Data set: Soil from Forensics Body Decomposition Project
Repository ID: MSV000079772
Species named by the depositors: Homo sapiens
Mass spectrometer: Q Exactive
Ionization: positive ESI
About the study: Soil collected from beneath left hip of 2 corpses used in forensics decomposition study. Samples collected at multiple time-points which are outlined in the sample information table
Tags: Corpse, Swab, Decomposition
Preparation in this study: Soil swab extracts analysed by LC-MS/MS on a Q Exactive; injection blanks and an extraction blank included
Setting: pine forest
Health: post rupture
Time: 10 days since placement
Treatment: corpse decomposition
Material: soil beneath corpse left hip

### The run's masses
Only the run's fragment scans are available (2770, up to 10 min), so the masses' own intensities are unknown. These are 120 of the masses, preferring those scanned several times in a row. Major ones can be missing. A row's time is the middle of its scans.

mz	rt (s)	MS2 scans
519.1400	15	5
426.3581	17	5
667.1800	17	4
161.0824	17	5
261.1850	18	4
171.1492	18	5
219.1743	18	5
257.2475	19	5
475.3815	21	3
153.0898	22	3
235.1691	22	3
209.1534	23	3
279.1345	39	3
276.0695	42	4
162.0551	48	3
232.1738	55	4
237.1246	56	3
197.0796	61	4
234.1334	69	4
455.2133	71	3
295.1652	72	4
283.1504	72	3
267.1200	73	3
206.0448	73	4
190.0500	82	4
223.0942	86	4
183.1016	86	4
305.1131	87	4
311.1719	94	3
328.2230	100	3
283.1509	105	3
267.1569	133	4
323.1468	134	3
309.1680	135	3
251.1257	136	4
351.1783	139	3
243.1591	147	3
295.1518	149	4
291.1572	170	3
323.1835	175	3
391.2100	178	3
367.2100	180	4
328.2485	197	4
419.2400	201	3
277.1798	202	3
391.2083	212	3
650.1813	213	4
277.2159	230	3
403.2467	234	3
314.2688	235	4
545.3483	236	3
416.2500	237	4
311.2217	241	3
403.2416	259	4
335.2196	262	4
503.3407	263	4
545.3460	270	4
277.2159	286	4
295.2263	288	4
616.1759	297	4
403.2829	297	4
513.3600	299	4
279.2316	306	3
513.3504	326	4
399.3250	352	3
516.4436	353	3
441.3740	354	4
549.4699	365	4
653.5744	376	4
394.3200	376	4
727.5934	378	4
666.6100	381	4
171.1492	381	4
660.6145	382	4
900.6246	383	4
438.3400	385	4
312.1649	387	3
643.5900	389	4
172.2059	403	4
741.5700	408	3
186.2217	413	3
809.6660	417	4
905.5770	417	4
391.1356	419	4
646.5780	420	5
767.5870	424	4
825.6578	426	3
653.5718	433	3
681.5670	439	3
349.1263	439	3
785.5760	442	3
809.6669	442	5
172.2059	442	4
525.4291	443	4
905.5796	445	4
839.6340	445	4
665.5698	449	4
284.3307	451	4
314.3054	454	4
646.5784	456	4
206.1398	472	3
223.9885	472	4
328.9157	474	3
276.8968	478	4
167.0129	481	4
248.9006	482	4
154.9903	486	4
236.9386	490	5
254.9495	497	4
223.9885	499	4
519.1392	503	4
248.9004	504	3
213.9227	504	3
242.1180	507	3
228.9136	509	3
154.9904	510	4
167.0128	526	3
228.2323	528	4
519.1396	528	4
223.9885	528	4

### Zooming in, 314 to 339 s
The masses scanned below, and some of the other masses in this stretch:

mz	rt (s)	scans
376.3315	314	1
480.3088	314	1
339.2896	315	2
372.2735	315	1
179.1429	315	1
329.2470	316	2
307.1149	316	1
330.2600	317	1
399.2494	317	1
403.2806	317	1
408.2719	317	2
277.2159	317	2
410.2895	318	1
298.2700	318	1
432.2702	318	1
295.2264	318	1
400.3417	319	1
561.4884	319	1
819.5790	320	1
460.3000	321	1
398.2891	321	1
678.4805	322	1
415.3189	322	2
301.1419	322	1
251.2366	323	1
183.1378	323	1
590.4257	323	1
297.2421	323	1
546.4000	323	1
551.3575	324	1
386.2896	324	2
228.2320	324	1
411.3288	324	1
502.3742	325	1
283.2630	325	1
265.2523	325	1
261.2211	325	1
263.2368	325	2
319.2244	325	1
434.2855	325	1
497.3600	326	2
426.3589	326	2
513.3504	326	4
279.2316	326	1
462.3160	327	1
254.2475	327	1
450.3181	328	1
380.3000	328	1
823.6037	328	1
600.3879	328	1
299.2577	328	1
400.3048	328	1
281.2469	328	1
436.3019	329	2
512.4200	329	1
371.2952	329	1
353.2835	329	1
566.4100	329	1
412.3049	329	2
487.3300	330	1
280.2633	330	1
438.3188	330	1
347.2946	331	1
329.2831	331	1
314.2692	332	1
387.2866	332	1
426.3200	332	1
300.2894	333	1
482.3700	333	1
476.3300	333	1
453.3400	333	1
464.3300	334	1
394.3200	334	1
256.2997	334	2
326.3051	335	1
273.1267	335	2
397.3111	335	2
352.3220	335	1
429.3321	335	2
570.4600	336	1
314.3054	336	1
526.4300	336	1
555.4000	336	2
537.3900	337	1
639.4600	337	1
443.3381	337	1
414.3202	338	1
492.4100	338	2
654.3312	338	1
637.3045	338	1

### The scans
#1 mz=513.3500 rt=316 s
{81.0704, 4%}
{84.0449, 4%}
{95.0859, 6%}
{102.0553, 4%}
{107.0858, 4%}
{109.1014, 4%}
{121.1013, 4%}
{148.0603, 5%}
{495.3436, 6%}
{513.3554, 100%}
Low-mass fragments fit 109.1014 C8H13+, 107.0858 C8H11+, 102.0553 C4H8NO2+, 95.0859 C7H11+, 84.0449 C4H6NO+, 81.0704 C6H9+. Often a marker: 84.0449 (glutamate or glutamine fragment); isomers are possible. Formula: undetermined. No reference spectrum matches.

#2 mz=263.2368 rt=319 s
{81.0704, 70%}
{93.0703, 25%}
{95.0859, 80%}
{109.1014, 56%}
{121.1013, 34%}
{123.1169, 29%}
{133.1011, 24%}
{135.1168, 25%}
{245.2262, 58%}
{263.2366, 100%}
Ion formula C18H31O+; adduct and structure open. Class: Fatty Acyls.
Peak assignments: m/z 81.0704 C6H9+; m/z 93.0703 C7H9+; m/z 95.0859 C7H11+; m/z 109.1014 C8H13+; m/z 123.1169 C9H15+; m/z 245.2262 C18H29+ (loss of H2O); m/z 263.2366 C18H31O+ precursor

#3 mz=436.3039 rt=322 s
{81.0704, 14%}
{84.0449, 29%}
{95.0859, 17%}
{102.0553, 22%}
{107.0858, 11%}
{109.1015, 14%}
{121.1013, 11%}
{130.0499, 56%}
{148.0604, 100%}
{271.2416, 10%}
Ion C25H42NO5+, likely [M+H]+ of C25H41NO5; structure open. Class: Carboxylic acids and derivatives.
Peak assignments: m/z 81.0704 C6H9+; m/z 84.0449 C4H6NO+; m/z 95.0859 C7H11+; m/z 102.0553 C4H8NO2+; m/z 107.0858 C8H11+; m/z 109.1015 C8H13+; m/z 130.0499 C5H8NO3+; m/z 148.0604 C5H10NO4+; m/z 271.2416 C20H31+

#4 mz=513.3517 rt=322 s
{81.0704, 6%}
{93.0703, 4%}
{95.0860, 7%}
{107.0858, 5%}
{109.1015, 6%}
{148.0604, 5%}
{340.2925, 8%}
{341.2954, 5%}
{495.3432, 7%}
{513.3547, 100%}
Precursor loses H2O to 495.3432. Low-mass fragments fit 109.1015 C8H13+, 107.0858 C8H11+, 95.0860 C7H11+, 93.0703 C7H9+, 81.0704 C6H9+. Formula: undetermined. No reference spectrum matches.

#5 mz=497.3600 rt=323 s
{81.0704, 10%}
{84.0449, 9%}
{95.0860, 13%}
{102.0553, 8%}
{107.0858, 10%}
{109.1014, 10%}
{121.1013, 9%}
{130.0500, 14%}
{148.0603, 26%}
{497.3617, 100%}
Low-mass fragments fit 130.0500 C5H8NO3+, 109.1014 C8H13+, 107.0858 C8H11+, 102.0553 C4H8NO2+, 95.0860 C7H11+, 84.0449 C4H6NO+, 81.0704 C6H9+. Often a marker: 84.0449 (glutamate or glutamine fragment); isomers are possible. Formula: undetermined. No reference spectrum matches.

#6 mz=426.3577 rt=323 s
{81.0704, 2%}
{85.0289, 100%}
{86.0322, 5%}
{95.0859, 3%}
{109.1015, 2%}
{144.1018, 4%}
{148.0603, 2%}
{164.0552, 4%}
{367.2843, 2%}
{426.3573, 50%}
Ion formula C25H48NO4+; adduct and structure open. Class: Fatty Acyls.
Peak assignments: m/z 85.0289 C4H5O2+; m/z 426.3573 C25H48NO4+ precursor

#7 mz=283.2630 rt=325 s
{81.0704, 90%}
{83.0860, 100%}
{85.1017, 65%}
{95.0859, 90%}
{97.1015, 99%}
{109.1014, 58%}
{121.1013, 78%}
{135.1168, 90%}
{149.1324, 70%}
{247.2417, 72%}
Ion formula C18H35O2+; adduct and structure open.
Peak assignments: m/z 81.0704 C6H9+; m/z 83.0860 C6H11+; m/z 85.1017 C6H13+; m/z 95.0859 C7H11+; m/z 97.1015 C7H13+; m/z 109.1014 C8H13+; m/z 149.1324 C11H17+; m/z 247.2417 C18H31+ (loss of 2 H2O)

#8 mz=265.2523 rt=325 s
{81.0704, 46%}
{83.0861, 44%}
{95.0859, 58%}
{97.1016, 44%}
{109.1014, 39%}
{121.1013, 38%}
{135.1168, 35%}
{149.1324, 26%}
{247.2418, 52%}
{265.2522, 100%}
Ion formula C18H33O+; adduct and structure open. Class: Fatty Acyls.
Peak assignments: m/z 81.0704 C6H9+; m/z 83.0861 C6H11+; m/z 95.0859 C7H11+; m/z 97.1016 C7H13+; m/z 109.1014 C8H13+; m/z 149.1324 C11H17+; m/z 247.2418 C18H31+ (loss of H2O); m/z 265.2522 C18H33O+ precursor

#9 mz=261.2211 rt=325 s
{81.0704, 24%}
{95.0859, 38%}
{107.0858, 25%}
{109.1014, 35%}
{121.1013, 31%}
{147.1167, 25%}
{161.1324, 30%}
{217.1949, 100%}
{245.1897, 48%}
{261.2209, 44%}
Ion formula C18H29O+; adduct and structure open.
Peak assignments: m/z 81.0704 C6H9+; m/z 95.0859 C7H11+; m/z 107.0858 C8H11+; m/z 109.1014 C8H13+; m/z 161.1324 C12H17+; m/z 217.1949 C16H25+ (loss of C2H4O); m/z 245.1897 C17H25O+ (loss of CH4); m/z 261.2209 C18H29O+ precursor

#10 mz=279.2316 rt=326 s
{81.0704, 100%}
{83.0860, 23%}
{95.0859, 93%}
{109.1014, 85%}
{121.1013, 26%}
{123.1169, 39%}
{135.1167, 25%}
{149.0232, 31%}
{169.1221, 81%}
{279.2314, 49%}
Ion formula C18H31O2+; adduct and structure open. Class: Fatty Acyls.
Peak assignments: m/z 81.0704 C6H9+; m/z 83.0860 C6H11+; m/z 95.0859 C7H11+; m/z 109.1014 C8H13+; m/z 123.1169 C9H15+; m/z 169.1221 C10H17O2+; m/z 279.2314 C18H31O2+ precursor

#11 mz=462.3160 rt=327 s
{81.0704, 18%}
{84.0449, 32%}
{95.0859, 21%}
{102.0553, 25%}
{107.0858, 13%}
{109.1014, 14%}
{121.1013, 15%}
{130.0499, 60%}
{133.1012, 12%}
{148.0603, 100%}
Low-mass fragments fit 130.0499 C5H8NO3+, 109.1014 C8H13+, 107.0858 C8H11+, 102.0553 C4H8NO2+, 95.0859 C7H11+, 84.0449 C4H6NO+, 81.0704 C6H9+. Often a marker: 84.0449 (glutamate or glutamine fragment); isomers are possible. Formula: undetermined. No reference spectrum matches.

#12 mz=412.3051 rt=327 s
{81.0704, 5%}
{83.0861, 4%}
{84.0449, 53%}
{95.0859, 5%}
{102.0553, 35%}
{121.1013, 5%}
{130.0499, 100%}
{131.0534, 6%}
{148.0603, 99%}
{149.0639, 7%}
Ion formula C23H42NO5+; adduct and structure open. Class: Carboxylic acids and derivatives.
Peak assignments: m/z 81.0704 C6H9+; m/z 84.0449 C4H6NO+; m/z 95.0859 C7H11+; m/z 102.0553 C4H8NO2+; m/z 130.0499 C5H8NO3+; m/z 148.0603 C5H10NO4+

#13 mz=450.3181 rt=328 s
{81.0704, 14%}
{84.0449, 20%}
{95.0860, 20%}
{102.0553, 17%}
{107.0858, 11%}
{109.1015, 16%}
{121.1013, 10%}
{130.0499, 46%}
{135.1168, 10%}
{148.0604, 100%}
Level 4: C26H43NO5 | [M+H]+.
Peak assignments: m/z 81.0704 C6H9+; m/z 84.0449 C4H6NO+; m/z 95.0860 C7H11+; m/z 102.0553 C4H8NO2+; m/z 107.0858 C8H11+; m/z 109.1015 C8H13+; m/z 130.0499 C5H8NO3+; m/z 148.0604 C5H10NO4+

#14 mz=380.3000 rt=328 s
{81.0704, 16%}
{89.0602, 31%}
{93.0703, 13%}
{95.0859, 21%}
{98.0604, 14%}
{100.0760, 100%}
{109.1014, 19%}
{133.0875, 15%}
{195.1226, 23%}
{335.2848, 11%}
Ion formula C19H42NO6+; adduct and structure open. This scan alone may not settle the call.
Peak assignments: m/z 81.0704 C6H9+; m/z 89.0602 C4H9O2+; m/z 93.0703 C7H9+; m/z 95.0859 C7H11+; m/z 109.1014 C8H13+; m/z 195.1226 C8H19O5+

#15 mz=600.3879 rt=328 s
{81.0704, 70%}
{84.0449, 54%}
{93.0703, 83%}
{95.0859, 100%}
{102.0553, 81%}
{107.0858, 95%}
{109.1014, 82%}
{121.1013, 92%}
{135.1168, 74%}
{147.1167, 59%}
Level 3: related to the [M+H]+ ion of carbenoxolone, CC1(C(=O)O)CCC2(C)CCC3(C)C(=CC(=O)C4C5(C)CCC(OC(=O)CCC(=O)O)C(C)(C)C5CCC43C)C2C1, with +CH3N (+29.0265 Da). (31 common, 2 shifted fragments) Formula C35H53NO7, [M+H]+. The link is tentative.
Peak assignments: m/z 81.0704 C6H9+; m/z 84.0449 C4H6NO+; m/z 93.0703 C7H9+; m/z 95.0859 C7H11+; m/z 107.0858 C8H11+; m/z 109.1014 C8H13+

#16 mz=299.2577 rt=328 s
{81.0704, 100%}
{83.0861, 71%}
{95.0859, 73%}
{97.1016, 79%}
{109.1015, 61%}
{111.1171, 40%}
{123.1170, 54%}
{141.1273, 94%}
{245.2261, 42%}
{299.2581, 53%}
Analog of FA 18:2; mass difference +18.0106, +H2O. (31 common, 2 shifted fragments) That gives C18H35O3+. The formula is firmer than the structure.
Peak assignments: m/z 81.0704 C6H9+; m/z 83.0861 C6H11+; m/z 95.0859 C7H11+; m/z 97.1016 C7H13+; m/z 109.1015 C8H13+; m/z 111.1171 C8H15+; m/z 123.1170 C9H15+; m/z 141.1273 C9H17O+; m/z 245.2261 C18H29+ (loss of 3 H2O); m/z 299.2581 C18H35O3+ precursor

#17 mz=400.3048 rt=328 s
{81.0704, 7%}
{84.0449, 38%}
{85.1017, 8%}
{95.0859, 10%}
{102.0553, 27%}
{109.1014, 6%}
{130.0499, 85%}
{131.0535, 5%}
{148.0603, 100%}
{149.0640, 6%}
C22H41NO5, [M+H]+, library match (level 2). SMILES C(C)CCCCCCCCCCCCCCC(=O)NC(CCC(=O)O)C(=O)O Chain, branch and double-bond positions are not determined.
Peak assignments: m/z 81.0704 C6H9+; m/z 84.0449 C4H6NO+; m/z 85.1017 C6H13+; m/z 95.0859 C7H11+; m/z 102.0553 C4H8NO2+; m/z 109.1014 C8H13+; m/z 130.0499 C5H8NO3+; m/z 148.0603 C5H10NO4+

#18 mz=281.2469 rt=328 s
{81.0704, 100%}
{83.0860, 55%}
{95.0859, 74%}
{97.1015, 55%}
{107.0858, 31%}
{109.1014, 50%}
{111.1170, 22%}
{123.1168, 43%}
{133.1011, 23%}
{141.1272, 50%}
Ion formula C18H33O2+; adduct and structure open. Class: Fatty Acyls.
Peak assignments: m/z 81.0704 C6H9+; m/z 83.0860 C6H11+; m/z 95.0859 C7H11+; m/z 97.1015 C7H13+; m/z 107.0858 C8H11+; m/z 109.1014 C8H13+; m/z 111.1170 C8H15+; m/z 123.1168 C9H15+; m/z 141.1272 C9H17O+

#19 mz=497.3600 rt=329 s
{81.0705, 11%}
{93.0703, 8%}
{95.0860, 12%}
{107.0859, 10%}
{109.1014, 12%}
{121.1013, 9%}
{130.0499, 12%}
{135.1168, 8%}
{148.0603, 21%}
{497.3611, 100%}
Ion formula probably C30H50NaO4+.
Peak assignments: m/z 81.0705 C6H9+; m/z 93.0703 C7H9+; m/z 95.0860 C7H11+; m/z 107.0859 C8H11+; m/z 109.1014 C8H13+; m/z 497.3611 C30H50NaO4+ precursor

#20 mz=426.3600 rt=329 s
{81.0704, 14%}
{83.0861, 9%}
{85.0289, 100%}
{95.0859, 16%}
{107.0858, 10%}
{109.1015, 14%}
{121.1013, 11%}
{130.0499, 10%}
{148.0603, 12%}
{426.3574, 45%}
Ion formula probably C25H48NO4+. Class: Fatty Acyls. This scan alone may not settle the call.
Peak assignments: m/z 81.0704 C6H9+; m/z 83.0861 C6H11+; m/z 85.0289 C4H5O2+; m/z 95.0859 C7H11+; m/z 107.0858 C8H11+; m/z 109.1015 C8H13+; m/z 130.0499 C5H8NO3+; m/z 148.0603 C5H10NO4+; m/z 426.3574 C25H48NO4+ precursor

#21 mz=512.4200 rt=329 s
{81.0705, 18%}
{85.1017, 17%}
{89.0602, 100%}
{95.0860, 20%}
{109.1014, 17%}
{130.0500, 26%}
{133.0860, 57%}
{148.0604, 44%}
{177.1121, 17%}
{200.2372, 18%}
Low-mass fragments fit 130.0500 C5H8NO3+, 109.1014 C8H13+, 95.0860 C7H11+, 89.0602 C4H9O2+, 85.1017 C6H13+, 81.0705 C6H9+. Often a marker: 89.0602 (polyethylene glycol unit); isomers are possible. Formula: undetermined. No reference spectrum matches.

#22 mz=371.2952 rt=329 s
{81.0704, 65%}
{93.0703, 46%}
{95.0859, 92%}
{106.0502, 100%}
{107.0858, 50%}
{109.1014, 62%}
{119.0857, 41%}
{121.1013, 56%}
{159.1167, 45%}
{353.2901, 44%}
Ion formula C25H39O2+; adduct and structure open.
Peak assignments: m/z 81.0704 C6H9+; m/z 93.0703 C7H9+; m/z 95.0859 C7H11+; m/z 107.0858 C8H11+; m/z 109.1014 C8H13+; m/z 119.0857 C9H11+

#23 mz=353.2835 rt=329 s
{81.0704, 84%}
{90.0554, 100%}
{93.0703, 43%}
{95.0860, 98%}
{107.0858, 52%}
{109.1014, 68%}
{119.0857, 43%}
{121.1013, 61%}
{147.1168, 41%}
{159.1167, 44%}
Low-mass fragments fit 119.0857 C9H11+, 109.1014 C8H13+, 107.0858 C8H11+, 95.0860 C7H11+, 93.0703 C7H9+, 90.0554 C3H8NO2+, 81.0704 C6H9+. Formula: undetermined. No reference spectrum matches.

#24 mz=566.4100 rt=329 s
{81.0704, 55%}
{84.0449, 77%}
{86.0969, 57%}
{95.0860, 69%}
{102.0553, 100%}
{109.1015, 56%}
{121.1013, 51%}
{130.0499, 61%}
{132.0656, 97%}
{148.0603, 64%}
Low-mass fragments fit 132.0656 C5H10NO3+, 130.0499 C5H8NO3+, 109.1015 C8H13+, 102.0553 C4H8NO2+, 95.0860 C7H11+, 86.0969 C5H12N+, 84.0449 C4H6NO+, 81.0704 C6H9+. Often a marker: 86.0969 (leucine or isoleucine immonium), 84.0449 (glutamate or glutamine fragment); isomers are possible. Ranked ion formulas (unconfirmed): C29H62NO5P2+ 0.13. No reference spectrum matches.

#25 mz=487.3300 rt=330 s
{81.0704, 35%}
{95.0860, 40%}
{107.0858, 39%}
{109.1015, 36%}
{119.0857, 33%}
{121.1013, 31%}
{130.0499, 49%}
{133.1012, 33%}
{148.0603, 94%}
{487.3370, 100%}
Low-mass fragments fit 130.0499 C5H8NO3+, 119.0857 C9H11+, 109.1015 C8H13+, 107.0858 C8H11+, 95.0860 C7H11+, 81.0704 C6H9+. Formula: undetermined. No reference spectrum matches.

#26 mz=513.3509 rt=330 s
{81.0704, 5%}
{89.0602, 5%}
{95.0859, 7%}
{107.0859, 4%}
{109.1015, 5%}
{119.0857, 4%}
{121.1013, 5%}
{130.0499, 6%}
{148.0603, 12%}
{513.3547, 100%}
Low-mass fragments fit 130.0499 C5H8NO3+, 119.0857 C9H11+, 109.1015 C8H13+, 107.0859 C8H11+, 95.0859 C7H11+, 89.0602 C4H9O2+, 81.0704 C6H9+. Often a marker: 89.0602 (polyethylene glycol unit); isomers are possible. Formula: undetermined. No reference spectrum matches.

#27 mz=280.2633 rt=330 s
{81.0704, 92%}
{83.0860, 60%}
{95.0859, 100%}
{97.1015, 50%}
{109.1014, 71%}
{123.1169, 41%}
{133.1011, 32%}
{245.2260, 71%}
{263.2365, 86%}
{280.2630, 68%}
Ion formula C18H34NO+; adduct and structure open. Class: Fatty Acyls.
Peak assignments: m/z 81.0704 C6H9+; m/z 83.0860 C6H11+; m/z 95.0859 C7H11+; m/z 97.1015 C7H13+; m/z 109.1014 C8H13+; m/z 123.1169 C9H15+; m/z 245.2260 C18H29+ (loss of H2O + NH3); m/z 263.2365 C18H31O+ (loss of NH3); m/z 280.2630 C18H34NO+ precursor

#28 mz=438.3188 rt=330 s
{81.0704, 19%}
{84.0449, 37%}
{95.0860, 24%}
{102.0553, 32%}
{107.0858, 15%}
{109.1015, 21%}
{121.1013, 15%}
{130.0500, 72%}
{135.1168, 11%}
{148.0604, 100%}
Ion C25H44NO5+, likely [M+H]+ of C25H43NO5; structure open.
Peak assignments: m/z 81.0704 C6H9+; m/z 84.0449 C4H6NO+; m/z 95.0860 C7H11+; m/z 102.0553 C4H8NO2+; m/z 107.0858 C8H11+; m/z 109.1015 C8H13+; m/z 130.0500 C5H8NO3+; m/z 148.0604 C5H10NO4+

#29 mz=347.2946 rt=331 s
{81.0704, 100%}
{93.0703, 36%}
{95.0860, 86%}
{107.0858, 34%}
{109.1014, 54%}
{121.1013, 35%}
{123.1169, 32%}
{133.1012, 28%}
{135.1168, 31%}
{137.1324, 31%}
Ion formula C23H39O2+; adduct and structure open.
Peak assignments: m/z 81.0704 C6H9+; m/z 93.0703 C7H9+; m/z 95.0860 C7H11+; m/z 107.0858 C8H11+; m/z 109.1014 C8H13+; m/z 123.1169 C9H15+; m/z 137.1324 C10H17+

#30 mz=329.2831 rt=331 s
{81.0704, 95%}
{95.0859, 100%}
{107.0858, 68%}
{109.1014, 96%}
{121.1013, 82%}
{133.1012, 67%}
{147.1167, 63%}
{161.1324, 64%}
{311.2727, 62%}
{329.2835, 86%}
Ion formula C23H37O+; adduct and structure open.
Peak assignments: m/z 81.0704 C6H9+; m/z 95.0859 C7H11+; m/z 107.0858 C8H11+; m/z 109.1014 C8H13+; m/z 161.1324 C12H17+; m/z 311.2727 C23H35+ (loss of H2O); m/z 329.2835 C23H37O+ precursor

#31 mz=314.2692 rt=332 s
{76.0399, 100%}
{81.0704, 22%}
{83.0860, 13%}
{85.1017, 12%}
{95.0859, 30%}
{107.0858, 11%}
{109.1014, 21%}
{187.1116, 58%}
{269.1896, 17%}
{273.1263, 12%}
Tentatively N-palmitoylglycine, CCCCCCCCCCCCCCCC(=O)NCC(=O)O or a related isomer (C18H35NO3, [M+H]+).
Peak assignments: m/z 76.0399 C2H6NO2+; m/z 81.0704 C6H9+; m/z 83.0860 C6H11+; m/z 85.1017 C6H13+; m/z 95.0859 C7H11+; m/z 107.0858 C8H11+; m/z 109.1014 C8H13+
Possible structures for C18H35NO3 [M+H]+ (probability): N-palmitoylglycine, CCCCCCCCCCCCCCCC(=O)NCC(=O)O 42%; something else 58%

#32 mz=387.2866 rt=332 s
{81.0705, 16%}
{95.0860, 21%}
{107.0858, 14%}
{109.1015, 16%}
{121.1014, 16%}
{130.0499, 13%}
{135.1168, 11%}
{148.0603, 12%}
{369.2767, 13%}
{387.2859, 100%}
Precursor loses H2O to 369.2767. Ranked ion formulas (unconfirmed): C20H39N2O5+ 0.70. The first would be C20H38N2O5 as [M+H]+. Assuming C20H39N2O5+: assigned product ions: 369.2767 C20H37N2O4+, 148.0603 C5H10NO4+, 130.0499 C5H8NO3+, 109.1015 C8H13+, 107.0858 C8H11+, 95.0860 C7H11+, 81.0705 C6H9+. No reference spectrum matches.

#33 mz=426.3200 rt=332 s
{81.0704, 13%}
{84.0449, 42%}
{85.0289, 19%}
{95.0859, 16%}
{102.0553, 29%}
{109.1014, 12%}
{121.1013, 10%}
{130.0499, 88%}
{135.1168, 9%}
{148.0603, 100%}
Ion C24H44NO5+, likely [M+H]+ of C24H43NO5; structure open. Class: Carboxylic acids and derivatives.
Peak assignments: m/z 81.0704 C6H9+; m/z 84.0449 C4H6NO+; m/z 85.0289 C4H5O2+; m/z 95.0859 C7H11+; m/z 102.0553 C4H8NO2+; m/z 109.1014 C8H13+; m/z 130.0499 C5H8NO3+; m/z 148.0603 C5H10NO4+

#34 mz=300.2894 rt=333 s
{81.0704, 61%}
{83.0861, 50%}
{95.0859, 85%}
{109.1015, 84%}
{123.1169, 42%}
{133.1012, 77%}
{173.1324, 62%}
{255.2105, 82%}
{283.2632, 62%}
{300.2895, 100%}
Precursor loses NH3 to 283.2632. Low-mass fragments fit 95.0859 C7H11+, 83.0861 C6H11+, 81.0704 C6H9+. Formula: undetermined. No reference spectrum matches.

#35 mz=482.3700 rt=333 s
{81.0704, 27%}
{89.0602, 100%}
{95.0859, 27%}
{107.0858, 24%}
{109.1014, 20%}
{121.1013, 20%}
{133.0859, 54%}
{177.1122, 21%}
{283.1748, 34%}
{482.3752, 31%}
Ion formula probably C24H52NO8+.
Peak assignments: m/z 81.0704 C6H9+; m/z 89.0602 C4H9O2+; m/z 95.0859 C7H11+; m/z 107.0858 C8H11+; m/z 109.1014 C8H13+; m/z 177.1122 C8H17O4+; m/z 283.1748 C12H27O7+; m/z 482.3752 C24H52NO8+ precursor
Possible structures for C24H48O8 [M+NH4]+ (probability): CCCCCCCCCCCC(=O)OCCOCCOCCOCCOCCOCCO 18%; something else 82%

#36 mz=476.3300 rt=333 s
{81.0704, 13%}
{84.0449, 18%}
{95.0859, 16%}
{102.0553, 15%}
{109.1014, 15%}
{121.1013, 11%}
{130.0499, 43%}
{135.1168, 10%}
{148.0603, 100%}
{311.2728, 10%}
Low-mass fragments fit 130.0499 C5H8NO3+, 109.1014 C8H13+, 102.0553 C4H8NO2+, 95.0859 C7H11+, 84.0449 C4H6NO+, 81.0704 C6H9+. Often a marker: 84.0449 (glutamate or glutamine fragment); isomers are possible. Formula: undetermined. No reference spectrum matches.

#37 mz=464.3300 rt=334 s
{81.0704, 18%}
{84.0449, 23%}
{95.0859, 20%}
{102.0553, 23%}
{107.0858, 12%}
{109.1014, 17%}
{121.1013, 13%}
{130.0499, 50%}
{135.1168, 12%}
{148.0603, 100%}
Low-mass fragments fit 130.0499 C5H8NO3+, 109.1014 C8H13+, 107.0858 C8H11+, 102.0553 C4H8NO2+, 95.0859 C7H11+, 84.0449 C4H6NO+, 81.0704 C6H9+. Often a marker: 84.0449 (glutamate or glutamine fragment); isomers are possible. Formula: undetermined. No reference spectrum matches.

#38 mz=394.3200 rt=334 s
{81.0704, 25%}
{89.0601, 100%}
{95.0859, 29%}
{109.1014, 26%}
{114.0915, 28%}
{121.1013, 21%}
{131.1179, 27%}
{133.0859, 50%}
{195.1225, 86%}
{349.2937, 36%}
Low-mass fragments fit 109.1014 C8H13+, 95.0859 C7H11+, 89.0601 C4H9O2+, 81.0704 C6H9+. Often a marker: 89.0601 (polyethylene glycol unit); isomers are possible. Formula: undetermined. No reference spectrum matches.

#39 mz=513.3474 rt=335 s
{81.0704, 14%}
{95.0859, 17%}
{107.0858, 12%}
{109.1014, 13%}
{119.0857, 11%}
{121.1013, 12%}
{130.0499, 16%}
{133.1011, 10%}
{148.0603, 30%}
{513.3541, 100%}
Low-mass fragments fit 130.0499 C5H8NO3+, 119.0857 C9H11+, 109.1014 C8H13+, 107.0858 C8H11+, 95.0859 C7H11+, 81.0704 C6H9+. Formula: undetermined. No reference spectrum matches.

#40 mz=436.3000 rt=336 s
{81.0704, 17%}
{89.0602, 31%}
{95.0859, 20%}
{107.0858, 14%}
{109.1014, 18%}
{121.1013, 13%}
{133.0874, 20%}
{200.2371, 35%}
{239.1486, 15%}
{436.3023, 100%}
Low-mass fragments fit 109.1014 C8H13+, 107.0858 C8H11+, 95.0859 C7H11+, 89.0602 C4H9O2+, 81.0704 C6H9+. Often a marker: 89.0602 (polyethylene glycol unit); isomers are possible. Formula: undetermined. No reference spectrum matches.

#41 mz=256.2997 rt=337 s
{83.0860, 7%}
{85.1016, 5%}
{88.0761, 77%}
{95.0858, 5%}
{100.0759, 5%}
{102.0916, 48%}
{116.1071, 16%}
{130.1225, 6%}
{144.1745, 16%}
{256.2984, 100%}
Ion formula C17H38N+; adduct and structure open. This scan alone may not settle the call.

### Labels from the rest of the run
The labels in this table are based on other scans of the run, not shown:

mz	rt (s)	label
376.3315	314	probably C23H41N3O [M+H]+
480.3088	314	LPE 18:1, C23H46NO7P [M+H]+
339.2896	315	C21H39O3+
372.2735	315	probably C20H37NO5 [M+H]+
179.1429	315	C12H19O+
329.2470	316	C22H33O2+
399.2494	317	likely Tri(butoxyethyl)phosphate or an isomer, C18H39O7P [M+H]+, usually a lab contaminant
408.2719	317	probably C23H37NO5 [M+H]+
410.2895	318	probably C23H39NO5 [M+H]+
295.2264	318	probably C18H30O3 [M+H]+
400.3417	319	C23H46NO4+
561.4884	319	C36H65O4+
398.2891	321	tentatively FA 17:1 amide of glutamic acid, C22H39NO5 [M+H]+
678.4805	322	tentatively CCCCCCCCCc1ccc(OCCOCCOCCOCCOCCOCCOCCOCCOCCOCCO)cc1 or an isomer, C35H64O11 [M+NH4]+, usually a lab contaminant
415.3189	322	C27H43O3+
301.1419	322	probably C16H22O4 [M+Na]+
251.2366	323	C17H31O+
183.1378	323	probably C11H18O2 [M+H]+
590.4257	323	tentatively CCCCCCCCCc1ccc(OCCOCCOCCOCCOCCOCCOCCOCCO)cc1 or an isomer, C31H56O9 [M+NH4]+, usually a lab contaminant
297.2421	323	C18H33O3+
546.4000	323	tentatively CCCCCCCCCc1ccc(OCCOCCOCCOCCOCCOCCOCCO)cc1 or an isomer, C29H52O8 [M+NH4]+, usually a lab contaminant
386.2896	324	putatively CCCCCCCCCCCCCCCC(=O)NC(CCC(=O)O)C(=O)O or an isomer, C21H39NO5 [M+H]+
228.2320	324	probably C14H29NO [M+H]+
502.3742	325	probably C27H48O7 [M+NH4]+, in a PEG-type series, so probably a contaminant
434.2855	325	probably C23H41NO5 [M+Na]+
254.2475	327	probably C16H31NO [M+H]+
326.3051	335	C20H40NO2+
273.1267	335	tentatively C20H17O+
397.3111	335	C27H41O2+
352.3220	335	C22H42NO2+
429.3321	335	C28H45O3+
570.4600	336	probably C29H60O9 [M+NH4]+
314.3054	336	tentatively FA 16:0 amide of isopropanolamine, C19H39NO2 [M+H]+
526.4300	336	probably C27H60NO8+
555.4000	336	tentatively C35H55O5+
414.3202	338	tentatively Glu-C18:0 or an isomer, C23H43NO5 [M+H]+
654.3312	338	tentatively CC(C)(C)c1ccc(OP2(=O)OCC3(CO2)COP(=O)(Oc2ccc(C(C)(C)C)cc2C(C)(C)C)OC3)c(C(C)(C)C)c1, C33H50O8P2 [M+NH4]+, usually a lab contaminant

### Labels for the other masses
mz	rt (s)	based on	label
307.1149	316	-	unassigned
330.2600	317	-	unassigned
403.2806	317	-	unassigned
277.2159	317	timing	probably [M+H-H2O]+ of the molecule that gives 295.2264 (C18H30O3)
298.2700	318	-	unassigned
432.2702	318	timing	probably [M+Na]+ of the molecule that gives 410.2895 (C23H39NO5)
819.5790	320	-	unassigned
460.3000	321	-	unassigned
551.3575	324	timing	probably [M+Na]+ of the molecule that gives 546.4000 (tentatively CCCCCCCCCc1ccc(OCCOCCOCCOCCOCCOCCOCCO)cc1 or an isomer), usually a lab contaminant
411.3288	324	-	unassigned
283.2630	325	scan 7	C18H35O2+
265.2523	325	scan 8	C18H33O+
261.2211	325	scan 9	C18H29O+
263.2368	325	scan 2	C18H31O+
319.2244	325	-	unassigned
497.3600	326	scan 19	tentatively C30H50NaO4+
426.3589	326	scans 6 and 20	C25H48NO4+
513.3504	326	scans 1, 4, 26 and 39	unassigned
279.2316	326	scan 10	C18H31O2+
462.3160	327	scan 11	unassigned
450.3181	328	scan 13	probably C26H43NO5 [M+H]+
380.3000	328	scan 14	probably C19H42NO6+
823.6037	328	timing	probably [2M+H]+ of the molecule that gives 434.2855 (C23H41NO5)
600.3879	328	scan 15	probably C35H53NO7 [M+H]+
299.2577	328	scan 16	C18H35O3+
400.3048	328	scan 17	putatively CCCCCCCCCCCCCCCCC(=O)NC(CCC(=O)O)C(=O)O or an isomer, C22H41NO5 [M+H]+
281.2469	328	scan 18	C18H33O2+
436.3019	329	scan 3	probably C25H41NO5 [M+H]+
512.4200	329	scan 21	unassigned
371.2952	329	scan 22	C25H39O2+
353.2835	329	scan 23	unassigned
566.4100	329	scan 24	unassigned
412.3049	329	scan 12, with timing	probably [M+H]+ of the molecule that gives 434.2855 (C23H41NO5)
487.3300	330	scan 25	unassigned
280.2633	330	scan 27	C18H34NO+
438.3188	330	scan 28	probably C25H43NO5 [M+H]+
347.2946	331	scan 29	C23H39O2+
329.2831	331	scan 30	C23H37O+
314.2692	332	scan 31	tentatively N-palmitoylglycine or an isomer, C18H35NO3 [M+H]+
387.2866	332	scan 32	unassigned
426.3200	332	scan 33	probably C24H43NO5 [M+H]+
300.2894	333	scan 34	unassigned
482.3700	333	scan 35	tentatively C24H52NO8+
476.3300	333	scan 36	unassigned
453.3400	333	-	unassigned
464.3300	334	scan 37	unassigned
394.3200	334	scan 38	unassigned
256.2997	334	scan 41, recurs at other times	probably C17H38N+ (perhaps background, or a peak's tail)
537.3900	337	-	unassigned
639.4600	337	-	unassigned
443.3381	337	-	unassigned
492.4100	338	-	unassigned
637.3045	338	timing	probably [M+H]+ of the molecule that gives 654.3312 (C33H50O8P2), usually a lab contaminant

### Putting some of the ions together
- At 318 s, 2 masses probably come from one molecule, C23H39NO5: 410.2895 [M+H]+ and 432.2702 [M+Na]+.
- At 318 s, 2 masses probably come from one molecule, C18H30O3: 295.2264 [M+H]+ and 277.2159 [M+H-H2O]+.
- At 323 s, 2 masses probably come from one molecule, tentatively CCCCCCCCCc1ccc(OCCOCCOCCOCCOCCOCCOCCO)cc1 or an isomer (C29H52O8), usually a lab contaminant: 546.4000 [M+NH4]+ and 551.3575 [M+Na]+.
- At 325 s, 3 masses probably come from one molecule, C23H41NO5: 434.2855 [M+Na]+, 412.3049 [M+H]+ and 823.6037 [2M+H]+.
- At 338 s, 2 masses probably come from one molecule, tentatively CC(C)(C)c1ccc(OP2(=O)OCC3(CO2)COP(=O)(Oc2ccc(C(C)(C)C)cc2C(C)(C)C)OC3)c(C(C)(C)C)c1 (C33H50O8P2), usually a lab contaminant: 654.3312 [M+NH4]+ and 637.3045 [M+H]+.